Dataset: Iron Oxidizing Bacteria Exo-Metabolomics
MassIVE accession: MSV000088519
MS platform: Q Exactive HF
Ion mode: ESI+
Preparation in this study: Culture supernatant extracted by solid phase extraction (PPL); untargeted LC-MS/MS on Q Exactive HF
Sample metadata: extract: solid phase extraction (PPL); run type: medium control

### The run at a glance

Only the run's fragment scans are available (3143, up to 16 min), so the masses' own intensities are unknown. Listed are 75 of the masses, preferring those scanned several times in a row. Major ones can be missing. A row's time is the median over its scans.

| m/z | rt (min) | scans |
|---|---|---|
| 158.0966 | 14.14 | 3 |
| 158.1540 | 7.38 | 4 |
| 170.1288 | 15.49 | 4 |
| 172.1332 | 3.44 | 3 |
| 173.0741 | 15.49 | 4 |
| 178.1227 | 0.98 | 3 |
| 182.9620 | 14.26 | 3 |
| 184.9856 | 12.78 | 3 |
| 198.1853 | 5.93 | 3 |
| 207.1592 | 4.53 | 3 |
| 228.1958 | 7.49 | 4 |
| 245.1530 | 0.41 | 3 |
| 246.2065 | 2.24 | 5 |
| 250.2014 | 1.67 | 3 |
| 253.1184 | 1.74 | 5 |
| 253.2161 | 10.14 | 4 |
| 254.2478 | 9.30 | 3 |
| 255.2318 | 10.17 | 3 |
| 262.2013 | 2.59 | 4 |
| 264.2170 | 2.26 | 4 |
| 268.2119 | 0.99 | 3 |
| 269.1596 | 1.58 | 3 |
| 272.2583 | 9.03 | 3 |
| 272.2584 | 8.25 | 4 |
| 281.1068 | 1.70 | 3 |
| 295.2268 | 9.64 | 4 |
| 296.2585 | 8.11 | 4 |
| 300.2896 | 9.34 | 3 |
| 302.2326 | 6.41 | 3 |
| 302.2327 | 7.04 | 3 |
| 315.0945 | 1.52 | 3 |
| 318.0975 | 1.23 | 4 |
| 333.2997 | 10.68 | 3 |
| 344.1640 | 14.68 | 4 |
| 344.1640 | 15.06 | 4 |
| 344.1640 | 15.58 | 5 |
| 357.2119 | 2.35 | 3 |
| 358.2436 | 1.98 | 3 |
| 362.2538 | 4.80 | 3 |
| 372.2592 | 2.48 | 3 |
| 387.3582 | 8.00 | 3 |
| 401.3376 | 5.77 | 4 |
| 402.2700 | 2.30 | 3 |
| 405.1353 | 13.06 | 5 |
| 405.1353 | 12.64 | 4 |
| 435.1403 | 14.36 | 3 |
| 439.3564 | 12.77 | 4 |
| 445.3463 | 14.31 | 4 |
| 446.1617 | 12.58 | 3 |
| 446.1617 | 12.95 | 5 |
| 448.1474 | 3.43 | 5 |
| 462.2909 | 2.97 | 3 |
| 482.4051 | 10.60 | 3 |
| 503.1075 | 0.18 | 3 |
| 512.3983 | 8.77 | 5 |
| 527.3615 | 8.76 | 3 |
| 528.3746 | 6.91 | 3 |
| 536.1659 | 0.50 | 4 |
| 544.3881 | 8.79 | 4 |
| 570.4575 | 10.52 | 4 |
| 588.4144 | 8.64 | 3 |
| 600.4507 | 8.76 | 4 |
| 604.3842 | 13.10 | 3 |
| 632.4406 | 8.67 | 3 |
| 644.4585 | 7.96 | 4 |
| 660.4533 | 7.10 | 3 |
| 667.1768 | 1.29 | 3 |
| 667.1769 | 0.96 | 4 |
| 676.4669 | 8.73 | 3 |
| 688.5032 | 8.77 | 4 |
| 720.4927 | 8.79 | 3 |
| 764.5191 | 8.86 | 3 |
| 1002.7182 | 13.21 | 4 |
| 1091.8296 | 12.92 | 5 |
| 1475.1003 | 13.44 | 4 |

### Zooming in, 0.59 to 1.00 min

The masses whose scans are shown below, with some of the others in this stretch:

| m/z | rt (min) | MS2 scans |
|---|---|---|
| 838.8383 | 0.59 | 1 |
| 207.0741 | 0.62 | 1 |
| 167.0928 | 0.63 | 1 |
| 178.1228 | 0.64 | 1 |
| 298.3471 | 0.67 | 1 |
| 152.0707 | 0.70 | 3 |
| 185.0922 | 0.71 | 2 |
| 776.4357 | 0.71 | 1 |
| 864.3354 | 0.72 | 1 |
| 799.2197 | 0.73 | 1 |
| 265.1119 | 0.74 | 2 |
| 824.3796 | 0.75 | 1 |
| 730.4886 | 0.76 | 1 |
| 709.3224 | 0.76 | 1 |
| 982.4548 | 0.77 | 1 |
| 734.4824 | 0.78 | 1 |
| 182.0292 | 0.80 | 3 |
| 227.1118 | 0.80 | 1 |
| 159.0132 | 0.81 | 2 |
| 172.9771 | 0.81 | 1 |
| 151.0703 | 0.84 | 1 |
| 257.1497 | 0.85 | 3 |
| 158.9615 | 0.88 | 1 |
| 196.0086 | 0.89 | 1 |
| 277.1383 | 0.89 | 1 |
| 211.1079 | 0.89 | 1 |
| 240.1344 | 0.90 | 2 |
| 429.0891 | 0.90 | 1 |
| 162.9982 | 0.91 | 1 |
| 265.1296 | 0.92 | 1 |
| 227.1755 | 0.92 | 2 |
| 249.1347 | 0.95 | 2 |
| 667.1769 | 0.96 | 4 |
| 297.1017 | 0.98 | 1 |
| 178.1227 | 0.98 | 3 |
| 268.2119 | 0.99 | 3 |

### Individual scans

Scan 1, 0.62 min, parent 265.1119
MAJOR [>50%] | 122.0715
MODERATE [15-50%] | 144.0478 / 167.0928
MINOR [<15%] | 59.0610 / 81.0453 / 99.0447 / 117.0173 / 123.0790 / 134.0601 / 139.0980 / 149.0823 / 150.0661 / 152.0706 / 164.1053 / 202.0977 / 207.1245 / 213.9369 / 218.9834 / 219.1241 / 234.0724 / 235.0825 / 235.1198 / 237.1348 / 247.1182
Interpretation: Ion formula C12H17N4OS+; adduct and structure open. Likely class: Diazines.
Peak formulas, by exact mass:
  m/z 167.0928 C7H11N4O+ (C5H6S lost)
  m/z 152.0706 C6H8N4O+•
  m/z 144.0478 C6H10NOS+
  m/z 139.0980 C6H11N4+
  m/z 122.0715 C6H8N3+
  m/z 81.0453 C4H5N2+

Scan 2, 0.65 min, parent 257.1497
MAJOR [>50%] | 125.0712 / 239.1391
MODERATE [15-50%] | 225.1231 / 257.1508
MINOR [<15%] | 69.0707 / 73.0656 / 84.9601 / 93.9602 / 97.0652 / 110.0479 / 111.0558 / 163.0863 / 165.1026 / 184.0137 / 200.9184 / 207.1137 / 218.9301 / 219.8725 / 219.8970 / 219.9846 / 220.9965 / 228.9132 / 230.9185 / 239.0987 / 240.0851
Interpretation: Ion C12H21N2O4+, likely [M+H]+ of C12H20N2O4; structure open.
Peak formulas, by exact mass:
  m/z 257.1508 precursor
  m/z 239.1391 C12H19N2O3+ (H2O lost)
  m/z 163.0863 C9H11N2O+
  m/z 125.0712 C6H9N2O+
  m/z 111.0558 C5H7N2O+
  m/z 97.0652 C6H9O+
  m/z 69.0707 C5H9+

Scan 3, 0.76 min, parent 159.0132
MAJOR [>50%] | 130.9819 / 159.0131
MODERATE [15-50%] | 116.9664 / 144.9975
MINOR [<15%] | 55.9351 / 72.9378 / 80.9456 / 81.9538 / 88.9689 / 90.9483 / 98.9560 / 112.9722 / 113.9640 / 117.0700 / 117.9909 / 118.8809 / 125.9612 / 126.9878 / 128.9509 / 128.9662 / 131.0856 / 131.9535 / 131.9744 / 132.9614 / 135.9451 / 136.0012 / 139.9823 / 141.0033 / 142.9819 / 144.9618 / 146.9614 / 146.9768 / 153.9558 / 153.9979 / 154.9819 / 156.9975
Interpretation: Likely inorganic or metal-containing ion.

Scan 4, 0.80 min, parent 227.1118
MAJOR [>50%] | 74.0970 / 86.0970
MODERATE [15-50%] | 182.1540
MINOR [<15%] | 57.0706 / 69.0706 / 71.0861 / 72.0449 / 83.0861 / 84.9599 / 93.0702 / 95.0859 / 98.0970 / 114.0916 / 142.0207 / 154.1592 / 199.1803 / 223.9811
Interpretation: Fragments with one fitting formula: 74.0970 C4H12N+, 57.0706 C4H9+. No formula scored well. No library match.

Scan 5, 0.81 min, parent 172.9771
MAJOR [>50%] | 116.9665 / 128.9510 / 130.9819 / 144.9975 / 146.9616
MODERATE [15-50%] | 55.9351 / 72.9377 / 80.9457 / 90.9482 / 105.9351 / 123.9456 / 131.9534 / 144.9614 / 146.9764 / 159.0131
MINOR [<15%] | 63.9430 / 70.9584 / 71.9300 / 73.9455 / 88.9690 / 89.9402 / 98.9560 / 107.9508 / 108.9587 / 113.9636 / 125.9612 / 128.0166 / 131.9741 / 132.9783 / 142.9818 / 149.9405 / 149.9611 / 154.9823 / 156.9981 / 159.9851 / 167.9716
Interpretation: Likely inorganic or metal-containing ion.

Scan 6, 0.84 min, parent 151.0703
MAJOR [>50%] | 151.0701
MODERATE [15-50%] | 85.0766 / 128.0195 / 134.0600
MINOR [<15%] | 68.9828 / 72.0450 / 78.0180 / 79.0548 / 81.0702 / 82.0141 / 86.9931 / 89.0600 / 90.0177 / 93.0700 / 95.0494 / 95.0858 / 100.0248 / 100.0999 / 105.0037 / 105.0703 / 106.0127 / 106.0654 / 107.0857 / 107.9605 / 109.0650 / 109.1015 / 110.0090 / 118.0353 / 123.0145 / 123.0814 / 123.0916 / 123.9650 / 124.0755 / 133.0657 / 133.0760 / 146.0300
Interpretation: Precursor loses C2H7N to 106.0127. Fragments with one fitting formula: 85.0766 C4H9N2+, 72.0450 C3H6NO+. No formula scored well. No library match.

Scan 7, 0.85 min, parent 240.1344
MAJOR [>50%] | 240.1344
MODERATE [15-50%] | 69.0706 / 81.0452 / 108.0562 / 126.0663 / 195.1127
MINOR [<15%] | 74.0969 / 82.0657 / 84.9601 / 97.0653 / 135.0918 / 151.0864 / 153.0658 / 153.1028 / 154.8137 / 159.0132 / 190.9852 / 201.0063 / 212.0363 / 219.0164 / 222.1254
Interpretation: Ion C11H18N3O3+, likely [M+H]+ of C11H17N3O3; structure open.
Peak formulas, by exact mass:
  m/z 240.1344 precursor
  m/z 222.1254 C11H16N3O2+ (H2O lost)
  m/z 195.1127 C10H15N2O2+ (CH3NO lost)
  m/z 153.1028 C8H13N2O+ (C3H5NO2 lost)
  m/z 153.0658 C7H9N2O2+ (C4H9NO lost)
  m/z 151.0864 C8H11N2O+ (C3H7NO2 lost)
  m/z 135.0918 C8H11N2+
  m/z 126.0663 C5H8N3O+
  m/z 108.0562 C5H6N3+
  m/z 97.0653 C6H9O+
  m/z 82.0657 C5H8N+
  m/z 81.0452 C4H5N2+
  m/z 74.0969 C4H12N+
  m/z 69.0706 C5H9+

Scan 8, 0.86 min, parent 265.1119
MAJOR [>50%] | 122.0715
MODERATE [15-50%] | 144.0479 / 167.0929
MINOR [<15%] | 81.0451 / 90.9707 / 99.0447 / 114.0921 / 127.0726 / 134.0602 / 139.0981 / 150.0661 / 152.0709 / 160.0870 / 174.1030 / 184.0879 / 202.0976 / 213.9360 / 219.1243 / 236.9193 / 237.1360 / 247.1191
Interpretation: Ion formula C12H17N4OS+; adduct and structure open. Likely class: Diazines.
Peak formulas, by exact mass:
  m/z 202.0976 C11H12N3O+ (CH5NS lost)
  m/z 167.0929 C7H11N4O+ (C5H6S lost)
  m/z 144.0479 C6H10NOS+
  m/z 122.0715 C6H8N3+
  m/z 81.0451 C4H5N2+

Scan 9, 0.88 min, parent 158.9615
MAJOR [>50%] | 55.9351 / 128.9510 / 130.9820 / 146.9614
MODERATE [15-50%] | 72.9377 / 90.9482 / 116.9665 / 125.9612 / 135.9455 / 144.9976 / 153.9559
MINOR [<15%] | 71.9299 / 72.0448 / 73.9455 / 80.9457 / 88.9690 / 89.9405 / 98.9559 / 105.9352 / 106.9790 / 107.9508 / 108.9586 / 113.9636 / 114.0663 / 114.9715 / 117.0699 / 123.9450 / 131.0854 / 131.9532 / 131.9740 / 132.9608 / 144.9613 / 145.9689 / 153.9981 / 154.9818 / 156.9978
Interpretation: Likely salt cluster ion.

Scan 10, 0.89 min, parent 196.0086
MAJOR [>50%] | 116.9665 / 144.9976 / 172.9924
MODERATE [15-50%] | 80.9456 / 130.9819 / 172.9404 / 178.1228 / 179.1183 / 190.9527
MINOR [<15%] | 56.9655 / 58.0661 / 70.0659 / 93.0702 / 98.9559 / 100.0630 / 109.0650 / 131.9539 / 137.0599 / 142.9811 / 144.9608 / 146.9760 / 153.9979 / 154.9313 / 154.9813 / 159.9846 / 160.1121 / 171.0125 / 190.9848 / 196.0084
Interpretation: Likely inorganic or metal-containing ion.

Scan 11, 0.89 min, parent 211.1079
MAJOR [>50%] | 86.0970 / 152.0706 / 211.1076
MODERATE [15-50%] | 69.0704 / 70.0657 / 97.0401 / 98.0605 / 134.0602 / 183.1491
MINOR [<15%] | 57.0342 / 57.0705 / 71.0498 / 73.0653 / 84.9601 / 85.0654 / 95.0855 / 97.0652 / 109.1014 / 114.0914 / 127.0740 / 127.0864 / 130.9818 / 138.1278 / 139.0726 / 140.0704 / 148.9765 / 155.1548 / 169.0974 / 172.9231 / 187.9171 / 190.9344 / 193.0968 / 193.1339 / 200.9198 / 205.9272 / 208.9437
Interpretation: Tentatively CC(=O)NCc1c(CO)cnc(C)c1O (C10H14N2O3, [M+H]+).
Candidates for C10H14N2O3 [M+H]+, with the chance of each:
  0.54 CC(=O)NCc1c(CO)cnc(C)c1O
  0.04 CC(=O)NCc1c(C)cc(C)n(O)c1=O
  0.42 none of these
Peak formulas, by exact mass:
  m/z 211.1076 precursor
  m/z 193.0968 C10H13N2O2+ (H2O lost)
  m/z 169.0974 C8H13N2O2+ (C2H2O lost)
  m/z 152.0706 C8H10NO2+ (C2H5NO lost)
  m/z 140.0704 C7H10NO2+ (C3H5NO lost)
  m/z 134.0602 C8H8NO+ (C2H7NO2 lost)
  m/z 127.0864 C6H11N2O+ (C4H4O2 lost)
  m/z 114.0914 C6H12NO+ (C4H3NO2 lost)
  m/z 98.0605 C5H8NO+
  m/z 97.0652 C6H9O+
  m/z 97.0401 C4H5N2O+
  m/z 86.0970 C5H12N+
  m/z 73.0653 C4H9O+
  m/z 70.0657 C4H8N+
  m/z 69.0704 C5H9+

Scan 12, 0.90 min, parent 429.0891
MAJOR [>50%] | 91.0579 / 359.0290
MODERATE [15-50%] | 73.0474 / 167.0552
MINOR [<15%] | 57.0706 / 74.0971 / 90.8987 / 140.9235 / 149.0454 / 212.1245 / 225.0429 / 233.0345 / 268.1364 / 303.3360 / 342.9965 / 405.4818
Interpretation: Likely siloxane background ion.

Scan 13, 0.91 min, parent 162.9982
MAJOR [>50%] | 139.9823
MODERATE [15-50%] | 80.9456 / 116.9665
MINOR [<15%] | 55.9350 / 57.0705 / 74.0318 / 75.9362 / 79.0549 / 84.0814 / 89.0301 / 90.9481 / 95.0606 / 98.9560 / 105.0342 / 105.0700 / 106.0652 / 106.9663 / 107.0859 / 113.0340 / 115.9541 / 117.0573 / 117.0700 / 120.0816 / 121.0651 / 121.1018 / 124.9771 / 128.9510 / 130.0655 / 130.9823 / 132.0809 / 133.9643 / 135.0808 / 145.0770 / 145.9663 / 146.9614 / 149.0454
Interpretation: Likely inorganic or metal-containing ion.

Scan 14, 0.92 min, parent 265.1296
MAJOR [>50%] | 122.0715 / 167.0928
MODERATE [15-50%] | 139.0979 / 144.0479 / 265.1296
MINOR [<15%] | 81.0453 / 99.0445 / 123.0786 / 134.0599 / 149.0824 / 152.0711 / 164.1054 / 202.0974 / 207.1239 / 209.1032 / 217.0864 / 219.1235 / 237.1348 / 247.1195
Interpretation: Ion C12H17N4O3+, likely [M+H]+ of C12H16N4O3; structure open.
Peak formulas, by exact mass:
  m/z 265.1296 precursor
  m/z 237.1348 C11H17N4O2+ (CO lost)
  m/z 167.0928 C7H11N4O+ (C5H6O2 lost)
  m/z 139.0979 C6H11N4+
  m/z 122.0715 C6H8N3+
  m/z 99.0445 C5H7O2+
  m/z 81.0453 C4H5N2+

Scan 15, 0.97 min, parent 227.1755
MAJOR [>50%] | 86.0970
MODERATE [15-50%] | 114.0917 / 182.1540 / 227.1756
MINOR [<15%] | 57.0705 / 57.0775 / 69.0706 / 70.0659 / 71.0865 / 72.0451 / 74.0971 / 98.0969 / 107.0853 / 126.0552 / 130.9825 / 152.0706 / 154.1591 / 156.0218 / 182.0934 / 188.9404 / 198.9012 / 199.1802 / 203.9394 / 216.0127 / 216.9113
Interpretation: [M+H]+ of C12H22N2O2; a weak lead is Cyclo(L-leucyl-leucyl), CC(C)CC1NC(=O)C(CC(C)C)NC1=O or something close to it. Likely class: Carboxylic acids and derivatives.
Candidates for C12H22N2O2 [M+H]+, with the chance of each:
  0.37 Cyclo(L-leucyl-leucyl), CC(C)CC1NC(=O)C(CC(C)C)NC1=O
  0.04 Cyclo-(Leu-Ile), CCC(C)C1N=C(O)C(CC(C)C)N=C1O
  0.59 none of these
Peak formulas, by exact mass:
  m/z 227.1756 precursor
  m/z 182.1540 C11H20NO+ (CH3NO lost)
  m/z 154.1591 C10H20N+ (C2H3NO2 lost)
  m/z 114.0917 C6H12NO+
  m/z 86.0970 C5H12N+
  m/z 74.0971 C4H12N+
  m/z 72.0451 C3H6NO+
  m/z 69.0706 C5H9+

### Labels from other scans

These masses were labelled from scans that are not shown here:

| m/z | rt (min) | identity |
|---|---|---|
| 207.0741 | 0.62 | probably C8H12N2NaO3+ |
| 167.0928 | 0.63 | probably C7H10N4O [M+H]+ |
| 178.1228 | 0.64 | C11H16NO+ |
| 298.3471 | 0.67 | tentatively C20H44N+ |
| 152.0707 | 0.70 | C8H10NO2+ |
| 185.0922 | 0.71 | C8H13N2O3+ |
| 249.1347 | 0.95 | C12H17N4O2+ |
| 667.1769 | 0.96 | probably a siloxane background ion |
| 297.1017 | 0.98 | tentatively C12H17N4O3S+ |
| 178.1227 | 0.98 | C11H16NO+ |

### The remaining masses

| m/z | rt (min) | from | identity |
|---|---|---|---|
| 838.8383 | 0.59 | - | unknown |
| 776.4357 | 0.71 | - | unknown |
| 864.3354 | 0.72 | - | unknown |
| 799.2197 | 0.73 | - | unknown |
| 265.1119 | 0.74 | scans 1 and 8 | C12H17N4OS+ |
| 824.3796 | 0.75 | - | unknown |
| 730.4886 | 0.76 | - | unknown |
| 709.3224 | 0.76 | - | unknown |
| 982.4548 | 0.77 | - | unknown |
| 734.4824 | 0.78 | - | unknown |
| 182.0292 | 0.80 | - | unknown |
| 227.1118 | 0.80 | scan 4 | unknown |
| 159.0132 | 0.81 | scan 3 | probably an inorganic or metal-containing ion |
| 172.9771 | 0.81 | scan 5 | probably an inorganic or metal-containing ion |
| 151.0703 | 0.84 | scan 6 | unknown |
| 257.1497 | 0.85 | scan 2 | probably C12H20N2O4 [M+H]+ |
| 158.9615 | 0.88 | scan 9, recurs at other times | probably a salt cluster ion (perhaps background, or a peak's tail) |
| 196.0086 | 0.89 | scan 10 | probably an inorganic or metal-containing ion |
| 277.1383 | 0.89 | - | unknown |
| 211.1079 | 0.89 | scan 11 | tentatively CC(=O)NCc1c(CO)cnc(C)c1O, C10H14N2O3 [M+H]+ |
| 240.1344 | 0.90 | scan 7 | probably C11H17N3O3 [M+H]+ |
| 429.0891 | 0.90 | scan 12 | probably a siloxane background ion |
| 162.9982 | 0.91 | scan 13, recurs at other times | probably an inorganic or metal-containing ion (perhaps background, or a peak's tail) |
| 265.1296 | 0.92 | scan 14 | probably C12H16N4O3 [M+H]+ |
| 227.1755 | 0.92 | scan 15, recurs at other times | tentatively Cyclo(L-leucyl-leucyl) or an isomer, C12H22N2O2 [M+H]+ (perhaps background, or a peak's tail) |
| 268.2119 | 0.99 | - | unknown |